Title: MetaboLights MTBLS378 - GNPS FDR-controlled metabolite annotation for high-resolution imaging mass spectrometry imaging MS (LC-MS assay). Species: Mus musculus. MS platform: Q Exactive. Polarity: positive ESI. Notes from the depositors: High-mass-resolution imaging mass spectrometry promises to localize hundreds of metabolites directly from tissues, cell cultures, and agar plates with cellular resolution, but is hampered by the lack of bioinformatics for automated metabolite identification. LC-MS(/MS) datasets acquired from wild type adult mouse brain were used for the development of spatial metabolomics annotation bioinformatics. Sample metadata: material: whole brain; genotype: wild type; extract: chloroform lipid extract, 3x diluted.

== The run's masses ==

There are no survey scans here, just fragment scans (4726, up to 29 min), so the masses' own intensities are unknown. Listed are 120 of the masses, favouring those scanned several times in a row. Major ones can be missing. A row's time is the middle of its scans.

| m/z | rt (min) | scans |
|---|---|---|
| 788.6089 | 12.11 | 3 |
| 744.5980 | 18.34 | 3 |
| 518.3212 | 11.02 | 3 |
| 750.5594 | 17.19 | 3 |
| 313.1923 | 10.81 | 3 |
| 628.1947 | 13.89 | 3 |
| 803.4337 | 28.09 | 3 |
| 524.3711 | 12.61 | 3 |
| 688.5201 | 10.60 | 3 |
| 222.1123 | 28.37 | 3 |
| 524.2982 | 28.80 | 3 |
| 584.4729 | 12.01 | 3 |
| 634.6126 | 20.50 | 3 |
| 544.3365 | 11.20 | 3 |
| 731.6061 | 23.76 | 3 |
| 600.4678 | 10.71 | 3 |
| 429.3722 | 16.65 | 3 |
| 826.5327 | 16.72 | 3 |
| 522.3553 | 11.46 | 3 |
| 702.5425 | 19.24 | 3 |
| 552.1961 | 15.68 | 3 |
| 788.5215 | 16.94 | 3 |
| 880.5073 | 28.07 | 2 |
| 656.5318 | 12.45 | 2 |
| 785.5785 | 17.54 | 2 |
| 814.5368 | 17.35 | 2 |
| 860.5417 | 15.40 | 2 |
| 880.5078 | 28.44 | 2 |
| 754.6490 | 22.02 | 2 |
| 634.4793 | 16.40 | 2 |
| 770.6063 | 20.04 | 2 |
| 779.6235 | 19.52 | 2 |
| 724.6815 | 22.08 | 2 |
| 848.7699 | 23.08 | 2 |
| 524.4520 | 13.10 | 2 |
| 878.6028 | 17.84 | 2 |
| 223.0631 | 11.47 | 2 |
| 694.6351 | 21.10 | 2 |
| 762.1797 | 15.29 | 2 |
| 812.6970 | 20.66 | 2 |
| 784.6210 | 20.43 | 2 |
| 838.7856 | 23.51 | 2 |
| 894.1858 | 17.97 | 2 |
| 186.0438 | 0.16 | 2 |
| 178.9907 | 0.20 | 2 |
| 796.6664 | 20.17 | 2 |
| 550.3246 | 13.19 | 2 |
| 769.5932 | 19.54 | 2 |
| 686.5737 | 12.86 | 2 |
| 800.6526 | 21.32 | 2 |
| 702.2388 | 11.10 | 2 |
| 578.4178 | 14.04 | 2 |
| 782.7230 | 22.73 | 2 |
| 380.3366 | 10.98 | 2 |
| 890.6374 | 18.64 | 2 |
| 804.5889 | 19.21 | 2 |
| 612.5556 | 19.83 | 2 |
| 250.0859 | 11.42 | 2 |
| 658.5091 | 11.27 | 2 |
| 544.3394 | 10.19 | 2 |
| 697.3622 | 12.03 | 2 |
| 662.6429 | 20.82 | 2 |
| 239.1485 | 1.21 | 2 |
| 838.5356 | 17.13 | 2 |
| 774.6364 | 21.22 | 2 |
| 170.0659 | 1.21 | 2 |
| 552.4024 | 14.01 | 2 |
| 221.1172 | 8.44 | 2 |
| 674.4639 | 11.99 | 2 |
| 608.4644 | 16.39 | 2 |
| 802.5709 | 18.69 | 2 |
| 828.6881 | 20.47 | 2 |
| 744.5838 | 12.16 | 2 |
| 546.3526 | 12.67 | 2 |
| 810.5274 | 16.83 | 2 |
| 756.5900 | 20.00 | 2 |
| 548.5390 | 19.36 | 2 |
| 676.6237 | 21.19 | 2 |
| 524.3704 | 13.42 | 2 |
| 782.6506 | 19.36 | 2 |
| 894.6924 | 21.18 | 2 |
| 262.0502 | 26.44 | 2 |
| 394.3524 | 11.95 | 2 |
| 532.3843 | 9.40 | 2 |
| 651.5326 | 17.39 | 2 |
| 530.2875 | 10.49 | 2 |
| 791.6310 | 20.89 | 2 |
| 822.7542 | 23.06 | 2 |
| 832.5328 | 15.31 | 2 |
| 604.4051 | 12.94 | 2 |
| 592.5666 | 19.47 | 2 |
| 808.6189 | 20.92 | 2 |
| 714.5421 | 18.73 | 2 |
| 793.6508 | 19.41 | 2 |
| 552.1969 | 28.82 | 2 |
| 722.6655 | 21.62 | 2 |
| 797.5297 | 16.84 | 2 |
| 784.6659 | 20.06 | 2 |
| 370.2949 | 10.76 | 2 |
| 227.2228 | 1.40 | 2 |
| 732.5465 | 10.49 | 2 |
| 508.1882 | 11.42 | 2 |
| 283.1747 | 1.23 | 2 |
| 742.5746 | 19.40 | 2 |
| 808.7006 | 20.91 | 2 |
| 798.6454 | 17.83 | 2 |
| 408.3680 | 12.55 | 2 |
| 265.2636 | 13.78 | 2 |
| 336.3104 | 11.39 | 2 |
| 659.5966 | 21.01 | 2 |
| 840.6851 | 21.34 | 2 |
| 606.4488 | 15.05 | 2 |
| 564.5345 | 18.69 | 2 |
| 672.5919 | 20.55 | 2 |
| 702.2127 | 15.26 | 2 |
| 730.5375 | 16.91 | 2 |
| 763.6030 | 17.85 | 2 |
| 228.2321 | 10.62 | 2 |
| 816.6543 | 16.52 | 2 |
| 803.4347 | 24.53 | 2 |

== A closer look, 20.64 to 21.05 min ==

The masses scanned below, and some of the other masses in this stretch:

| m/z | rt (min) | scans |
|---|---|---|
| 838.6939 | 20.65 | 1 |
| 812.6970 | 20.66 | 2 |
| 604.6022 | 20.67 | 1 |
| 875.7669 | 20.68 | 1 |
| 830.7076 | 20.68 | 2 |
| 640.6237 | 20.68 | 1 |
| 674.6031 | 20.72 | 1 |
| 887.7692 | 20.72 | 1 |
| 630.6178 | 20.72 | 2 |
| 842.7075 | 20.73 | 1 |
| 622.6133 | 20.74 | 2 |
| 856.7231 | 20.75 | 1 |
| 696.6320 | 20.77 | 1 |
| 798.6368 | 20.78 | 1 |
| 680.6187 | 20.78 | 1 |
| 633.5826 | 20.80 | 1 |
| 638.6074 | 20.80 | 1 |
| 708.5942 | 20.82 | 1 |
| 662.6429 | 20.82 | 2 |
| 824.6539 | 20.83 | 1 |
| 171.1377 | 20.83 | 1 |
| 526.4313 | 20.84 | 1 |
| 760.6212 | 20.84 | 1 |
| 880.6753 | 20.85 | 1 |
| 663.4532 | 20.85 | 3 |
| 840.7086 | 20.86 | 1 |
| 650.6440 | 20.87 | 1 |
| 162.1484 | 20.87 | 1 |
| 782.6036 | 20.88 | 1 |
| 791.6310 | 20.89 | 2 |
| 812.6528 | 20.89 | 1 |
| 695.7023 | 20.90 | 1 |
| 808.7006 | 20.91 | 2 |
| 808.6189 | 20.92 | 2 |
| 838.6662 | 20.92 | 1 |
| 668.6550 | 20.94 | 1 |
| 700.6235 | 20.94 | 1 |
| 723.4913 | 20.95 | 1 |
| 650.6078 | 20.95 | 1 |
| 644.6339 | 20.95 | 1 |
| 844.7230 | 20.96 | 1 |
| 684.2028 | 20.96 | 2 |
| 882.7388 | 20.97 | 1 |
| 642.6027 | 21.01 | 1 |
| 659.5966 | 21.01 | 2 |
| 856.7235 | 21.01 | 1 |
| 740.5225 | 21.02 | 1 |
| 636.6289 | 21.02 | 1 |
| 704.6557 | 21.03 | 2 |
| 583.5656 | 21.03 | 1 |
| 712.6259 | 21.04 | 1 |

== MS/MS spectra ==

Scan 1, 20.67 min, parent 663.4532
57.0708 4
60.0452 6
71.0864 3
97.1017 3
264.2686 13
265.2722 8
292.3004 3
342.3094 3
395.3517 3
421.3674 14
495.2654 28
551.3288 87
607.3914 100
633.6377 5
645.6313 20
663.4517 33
Likely Tris(2,4-di-tert-butylphenyl)phosphate, CC(C)(C)c1ccc(OP(=O)(Oc2ccc(C(C)(C)C)cc2C(C)(C)C)Oc2ccc(C(C)(C)C)cc2C(C)(C)C)c(C(C)(C)C)c1 (C42H63O4P, [M+H]+). Likely class: Organic phosphoric acids and derivatives.
Chance of each structure for C42H63O4P [M+H]+: 90% Tris(2,4-di-tert-butylphenyl)phosphate, CC(C)(C)c1ccc(OP(=O)(Oc2ccc(C(C)(C)C)cc2C(C)(C)C)Oc2ccc(C(C)(C)C)cc2C(C)(C)C)c(C(C)(C)C)c1; 10% something else
Assigned peaks: 495.2654: C30H40O4P+ (loss of C12H24); 551.3288: C34H48O4P+ (loss of C8H16); 607.3914: C38H56O4P+ (loss of C4H8); 663.4517: C42H64O4P+ precursor

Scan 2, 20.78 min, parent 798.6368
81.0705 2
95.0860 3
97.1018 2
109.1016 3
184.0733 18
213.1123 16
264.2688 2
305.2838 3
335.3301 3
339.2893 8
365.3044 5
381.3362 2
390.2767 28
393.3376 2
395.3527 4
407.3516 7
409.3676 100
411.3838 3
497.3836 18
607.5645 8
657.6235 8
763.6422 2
Ion formula probably C46H89NO7P+. A better scan would help confirm this.
Assigned peaks: 213.1123: C11H17O4+; 339.2893: C21H39O3+; 365.3044: C23H41O3+; 390.2767: C20H41NO4P+; 407.3516: C26H47O3+; 409.3676: C26H49O3+; 607.5645: C39H75O4+ (loss of C7H14NO3P)

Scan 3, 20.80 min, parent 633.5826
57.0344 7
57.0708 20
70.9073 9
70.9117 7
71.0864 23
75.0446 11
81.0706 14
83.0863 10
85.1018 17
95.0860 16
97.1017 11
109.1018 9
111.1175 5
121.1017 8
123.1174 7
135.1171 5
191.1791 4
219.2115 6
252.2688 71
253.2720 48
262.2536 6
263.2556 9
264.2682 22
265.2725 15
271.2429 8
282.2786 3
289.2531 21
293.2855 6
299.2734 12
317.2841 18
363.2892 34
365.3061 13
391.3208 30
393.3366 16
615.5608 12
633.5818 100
Ion formula probably C41H77O4+. A better scan would help confirm this.
Assigned peaks: 57.0344: C3H5O+; 57.0708: C4H9+; 71.0864: C5H11+; 75.0446: C3H7O2+; 81.0706: C6H9+; 83.0863: C6H11+; 85.1018: C6H13+; 95.0860: C7H11+; 97.1017: C7H13+; 109.1018: C8H13+; 111.1175: C8H15+; 121.1017: C9H13+; 123.1174: C9H15+; 135.1171: C10H15+; 191.1791: C14H23+; 219.2115: C16H27+; 271.2429: C20H31+; 289.2531: C20H33O+; 299.2734: C22H35+; 317.2841: C22H37O+; 363.2892: C23H39O3+; 365.3061: C23H41O3+; 391.3208: C25H43O3+; 393.3366: C25H45O3+; 633.5818: C41H77O4+ precursor

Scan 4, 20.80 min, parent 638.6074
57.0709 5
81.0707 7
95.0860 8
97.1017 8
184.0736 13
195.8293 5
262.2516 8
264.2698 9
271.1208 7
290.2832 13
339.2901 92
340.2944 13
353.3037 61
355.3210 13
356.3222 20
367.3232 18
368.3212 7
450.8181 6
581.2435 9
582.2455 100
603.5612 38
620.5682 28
Ion formula C40H80NO4+; adduct and structure open.

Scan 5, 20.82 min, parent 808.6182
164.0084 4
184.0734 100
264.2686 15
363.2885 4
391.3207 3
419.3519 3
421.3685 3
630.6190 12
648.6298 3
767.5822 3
Ion formula probably C45H88NNaO7P+. Another ion of the same compound would help confirm this.
Assigned peaks: 164.0084: C2H8NNaO4P+; 264.2686: C18H34N+; 630.6190: C42H80NO2+ (loss of C3H8NaO5P)

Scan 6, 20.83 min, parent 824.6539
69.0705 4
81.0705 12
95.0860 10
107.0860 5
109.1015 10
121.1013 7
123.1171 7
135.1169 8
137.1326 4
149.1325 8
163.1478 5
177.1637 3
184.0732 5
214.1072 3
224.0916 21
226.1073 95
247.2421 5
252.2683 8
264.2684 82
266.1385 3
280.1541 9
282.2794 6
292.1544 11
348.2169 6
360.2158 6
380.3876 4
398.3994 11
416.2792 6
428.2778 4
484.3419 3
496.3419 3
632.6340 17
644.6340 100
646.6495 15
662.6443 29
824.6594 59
Low-mass fragments fit 149.1325 C11H17+, 135.1169 C10H15+, 123.1171 C9H15+, 121.1013 C9H13+, 109.1015 C8H13+, 95.0860 C7H11+, 81.0705 C6H9+.

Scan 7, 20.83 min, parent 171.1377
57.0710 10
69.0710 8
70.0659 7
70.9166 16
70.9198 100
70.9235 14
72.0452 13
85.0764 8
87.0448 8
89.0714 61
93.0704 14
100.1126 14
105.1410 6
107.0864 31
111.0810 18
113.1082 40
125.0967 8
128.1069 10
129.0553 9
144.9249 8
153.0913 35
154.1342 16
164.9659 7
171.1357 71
Ion formula probably C10H19O2+. This spectrum alone may not be enough to confirm it.

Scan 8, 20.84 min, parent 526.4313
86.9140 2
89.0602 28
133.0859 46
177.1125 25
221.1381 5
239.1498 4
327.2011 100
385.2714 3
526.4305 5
Likely formula C27H56O8 ([M+NH4]+, ion C27H60NO8+). Likely class: Organooxygen compounds.
Assigned peaks: 327.2011: C14H31O8+ (loss of C13H29N); 526.4305: C27H60NO8+ precursor

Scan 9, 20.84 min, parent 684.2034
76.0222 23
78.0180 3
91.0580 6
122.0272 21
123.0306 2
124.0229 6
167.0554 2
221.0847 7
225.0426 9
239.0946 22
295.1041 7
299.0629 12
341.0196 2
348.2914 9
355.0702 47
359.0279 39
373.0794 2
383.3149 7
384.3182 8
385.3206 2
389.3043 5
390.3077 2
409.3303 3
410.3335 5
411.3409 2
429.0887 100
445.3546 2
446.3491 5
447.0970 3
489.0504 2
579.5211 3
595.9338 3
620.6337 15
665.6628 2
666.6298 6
Reads as siloxane background ion. A better scan would help confirm this.

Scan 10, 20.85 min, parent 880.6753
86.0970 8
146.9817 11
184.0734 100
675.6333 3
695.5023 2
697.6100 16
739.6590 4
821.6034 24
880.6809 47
Mass differences fit C3H9N to 821.6034. Low-mass fragments fit 86.0970 C5H12N+.

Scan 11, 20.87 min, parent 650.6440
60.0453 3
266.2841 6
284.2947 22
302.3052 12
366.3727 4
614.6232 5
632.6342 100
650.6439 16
Ion formula C42H84NO3+; adduct and structure open. Likely class: Sphingolipids.
Assigned peaks: 266.2841: C18H36N+; 284.2947: C18H38NO+; 302.3052: C18H40NO2+; 366.3727: C24H48NO+; 614.6232: C42H80NO+ (loss of 2 H2O); 632.6342: C42H82NO2+ (loss of H2O); 650.6439: C42H84NO3+ precursor

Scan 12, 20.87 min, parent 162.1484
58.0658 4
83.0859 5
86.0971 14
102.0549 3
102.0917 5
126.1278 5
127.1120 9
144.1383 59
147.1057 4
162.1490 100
Ion formula C8H20NO2+; adduct and structure open.
Assigned peaks: 58.0658: C3H8N+ (loss of C5H12O2); 83.0859: C6H11+; 86.0971: C5H12N+ (loss of C3H8O2); 102.0917: C5H12NO+ (loss of C3H8O); 126.1278: C8H16N+ (loss of 2 H2O); 127.1120: C8H15O+ (loss of H2O + NH3); 144.1383: C8H18NO+ (loss of H2O); 162.1490: C8H20NO2+ precursor

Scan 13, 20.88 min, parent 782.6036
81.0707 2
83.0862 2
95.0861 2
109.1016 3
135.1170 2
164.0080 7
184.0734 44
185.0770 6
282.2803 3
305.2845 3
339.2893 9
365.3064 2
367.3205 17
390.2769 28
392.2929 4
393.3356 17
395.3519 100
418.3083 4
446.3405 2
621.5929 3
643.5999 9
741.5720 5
Probably PE O-38:1, C43H86NO7P, as [M+Na]+. Another ion of the same compound would help confirm this.
Assigned peaks: 164.0080: C2H8NNaO4P+; 339.2893: C21H39O3+; 367.3205: C23H43O3+; 395.3519: C25H47O3+; 643.5999: C41H80NaO3+ (loss of C2H6NO4P)

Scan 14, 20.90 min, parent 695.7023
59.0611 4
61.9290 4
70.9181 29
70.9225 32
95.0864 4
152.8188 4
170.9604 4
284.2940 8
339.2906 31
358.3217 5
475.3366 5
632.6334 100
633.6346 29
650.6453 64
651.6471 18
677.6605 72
Likely formula C44H87NO3 ([M+NH4]+, ion C44H91N2O3+).
Assigned peaks: 59.0611: C2H7N2+; 95.0864: C7H11+; 284.2940: C18H38NO+; 339.2906: C21H39O3+; 632.6334: C42H82NO2+; 650.6453: C42H84NO3+ (loss of C2H7N)

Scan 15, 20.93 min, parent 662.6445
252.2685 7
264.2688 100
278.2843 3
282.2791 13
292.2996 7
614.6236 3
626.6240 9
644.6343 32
Cer 18:1;O2/25:1, C43H83NO3, [M+H]+; ceramide by its class-specific fragments.
Assigned peaks: 252.2685: C17H34N+; 264.2688: C18H34N+; 282.2791: C18H36NO+; 292.2996: C20H38N+; 626.6240: C43H80NO+ (loss of 2 H2O); 644.6343: C43H82NO2+ (loss of H2O)

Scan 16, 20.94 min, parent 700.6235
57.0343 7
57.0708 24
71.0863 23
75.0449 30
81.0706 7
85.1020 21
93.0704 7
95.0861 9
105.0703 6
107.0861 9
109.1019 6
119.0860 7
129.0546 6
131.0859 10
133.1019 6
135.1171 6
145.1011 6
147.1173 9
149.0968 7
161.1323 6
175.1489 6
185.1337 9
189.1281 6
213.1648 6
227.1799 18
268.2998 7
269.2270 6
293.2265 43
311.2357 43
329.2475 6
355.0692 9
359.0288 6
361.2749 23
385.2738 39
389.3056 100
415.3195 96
Ion formula probably C45H82NO4+.
Assigned peaks: 57.0343: C3H5O+; 57.0708: C4H9+; 71.0863: C5H11+; 75.0449: C3H7O2+; 81.0706: C6H9+; 85.1020: C6H13+; 93.0704: C7H9+; 95.0861: C7H11+; 105.0703: C8H9+; 107.0861: C8H11+; 109.1019: C8H13+; 119.0860: C9H11+; 129.0546: C6H9O3+; 131.0859: C10H11+; 133.1019: C10H13+; 135.1171: C10H15+; 145.1011: C11H13+; 147.1173: C11H15+; 149.0968: C10H13O+; 161.1323: C12H17+; 175.1489: C13H19+; 189.1281: C13H17O+; 227.1799: C17H23+; 268.2998: C18H38N+; 269.2270: C20H29+; 293.2265: C22H29+; 311.2357: C22H31O+; 329.2475: C22H33O2+; 361.2749: C23H37O3+; 385.2738: C25H37O3+; 389.3056: C25H41O3+; 415.3195: C27H43O3+

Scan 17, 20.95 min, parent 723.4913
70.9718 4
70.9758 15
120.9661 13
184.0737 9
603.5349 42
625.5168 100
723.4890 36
Likely formula C39H73O8P ([M+Na]+, ion C39H73NaO8P+). Likely class: Glycerophospholipids.
Assigned peaks: 603.5349: C37H72NaO4+ (loss of C2HO4P); 625.5168: C39H70NaO4+ (loss of H3PO4); 723.4890: C39H73NaO8P+ precursor

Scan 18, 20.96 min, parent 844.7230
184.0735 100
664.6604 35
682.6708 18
Mass differences fit C6H10O5 to 682.6708, C6H12O6 to 664.6604.

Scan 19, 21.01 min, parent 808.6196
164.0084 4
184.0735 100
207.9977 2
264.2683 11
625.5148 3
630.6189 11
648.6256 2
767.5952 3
The ion is best explained as C47H87NO7P+.
Assigned peaks: 264.2683: C18H34N+; 630.6189: C42H80NO2+ (loss of C5H7O5P)

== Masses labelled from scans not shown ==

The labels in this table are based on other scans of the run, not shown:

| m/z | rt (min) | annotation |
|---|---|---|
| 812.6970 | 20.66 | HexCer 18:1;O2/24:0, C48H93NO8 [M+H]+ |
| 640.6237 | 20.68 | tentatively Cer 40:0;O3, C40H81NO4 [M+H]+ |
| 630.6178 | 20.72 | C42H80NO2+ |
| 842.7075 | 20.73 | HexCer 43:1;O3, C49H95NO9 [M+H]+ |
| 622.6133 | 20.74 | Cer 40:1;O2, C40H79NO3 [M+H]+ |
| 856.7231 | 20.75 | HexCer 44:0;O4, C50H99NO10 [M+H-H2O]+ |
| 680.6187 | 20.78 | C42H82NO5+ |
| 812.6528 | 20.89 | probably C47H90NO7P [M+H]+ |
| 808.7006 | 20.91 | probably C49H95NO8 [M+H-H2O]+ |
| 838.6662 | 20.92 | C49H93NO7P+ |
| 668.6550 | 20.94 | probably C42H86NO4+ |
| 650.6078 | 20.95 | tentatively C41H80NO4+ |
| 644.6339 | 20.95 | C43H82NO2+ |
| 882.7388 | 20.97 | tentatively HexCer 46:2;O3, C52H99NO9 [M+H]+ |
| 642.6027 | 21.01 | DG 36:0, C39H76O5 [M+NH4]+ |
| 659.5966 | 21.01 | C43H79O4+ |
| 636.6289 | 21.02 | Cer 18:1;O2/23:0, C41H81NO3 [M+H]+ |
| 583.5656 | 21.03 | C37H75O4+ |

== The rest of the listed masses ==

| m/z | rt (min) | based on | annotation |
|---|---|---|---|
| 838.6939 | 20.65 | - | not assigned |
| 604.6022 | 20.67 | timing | probably [M+H-H2O]+ of the molecule that gives 622.6133 (Cer 40:1;O2) |
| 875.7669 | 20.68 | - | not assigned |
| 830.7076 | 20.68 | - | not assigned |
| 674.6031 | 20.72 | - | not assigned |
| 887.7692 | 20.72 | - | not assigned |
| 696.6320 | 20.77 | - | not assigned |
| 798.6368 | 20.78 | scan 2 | tentatively C46H89NO7P+ |
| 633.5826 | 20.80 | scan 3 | tentatively C41H77O4+ |
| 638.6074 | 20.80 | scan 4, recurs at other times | probably C40H80NO4+ (perhaps background, or a peak's tail) |
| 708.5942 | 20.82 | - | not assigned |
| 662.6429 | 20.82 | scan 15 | Cer 18:1;O2/25:1, C43H83NO3 [M+H]+ |
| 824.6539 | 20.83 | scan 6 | not assigned |
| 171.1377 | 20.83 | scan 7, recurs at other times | tentatively C10H19O2+ (perhaps background, or a peak's tail) |
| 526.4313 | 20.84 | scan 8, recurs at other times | probably C27H56O8 [M+NH4]+ (perhaps background, or a peak's tail) |
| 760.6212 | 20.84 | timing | probably [M+H]+ of the molecule that gives 782.6036 (likely PE O-38:1) |
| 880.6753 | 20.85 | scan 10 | not assigned |
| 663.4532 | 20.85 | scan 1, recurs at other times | likely Tris(2,4-di-tert-butylphenyl)phosphate, C42H63O4P [M+H]+, usually a lab contaminant (perhaps background, or a peak's tail) |
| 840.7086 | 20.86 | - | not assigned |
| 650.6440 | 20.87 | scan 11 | C42H84NO3+ |
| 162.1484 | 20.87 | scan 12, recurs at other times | C8H20NO2+ (perhaps background, or a peak's tail) |
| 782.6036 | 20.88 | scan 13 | likely PE O-38:1, C43H86NO7P [M+Na]+ |
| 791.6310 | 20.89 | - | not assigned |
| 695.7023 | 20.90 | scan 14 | probably C44H87NO3 [M+NH4]+ |
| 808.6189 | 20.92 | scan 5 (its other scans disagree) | tentatively C45H88NNaO7P+ |
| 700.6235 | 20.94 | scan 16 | tentatively C45H82NO4+ |
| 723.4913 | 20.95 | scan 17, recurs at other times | probably C39H73O8P [M+Na]+ (perhaps background, or a peak's tail) |
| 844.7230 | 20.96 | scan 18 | not assigned |
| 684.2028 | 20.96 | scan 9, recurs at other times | probably a siloxane background ion (perhaps background, or a peak's tail) |
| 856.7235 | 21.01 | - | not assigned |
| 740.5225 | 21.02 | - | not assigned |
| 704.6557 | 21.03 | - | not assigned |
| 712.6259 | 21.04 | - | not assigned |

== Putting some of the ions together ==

- At 20.74 min, 2 masses probably come from one molecule, Cer 40:1;O2 (C40H79NO3): 622.6133 [M+H]+ and 604.6022 [M+H-H2O]+.
- At 20.88 min, 2 masses probably come from one molecule, likely PE O-38:1 (C43H86NO7P): 782.6036 [M+Na]+ and 760.6212 [M+H]+.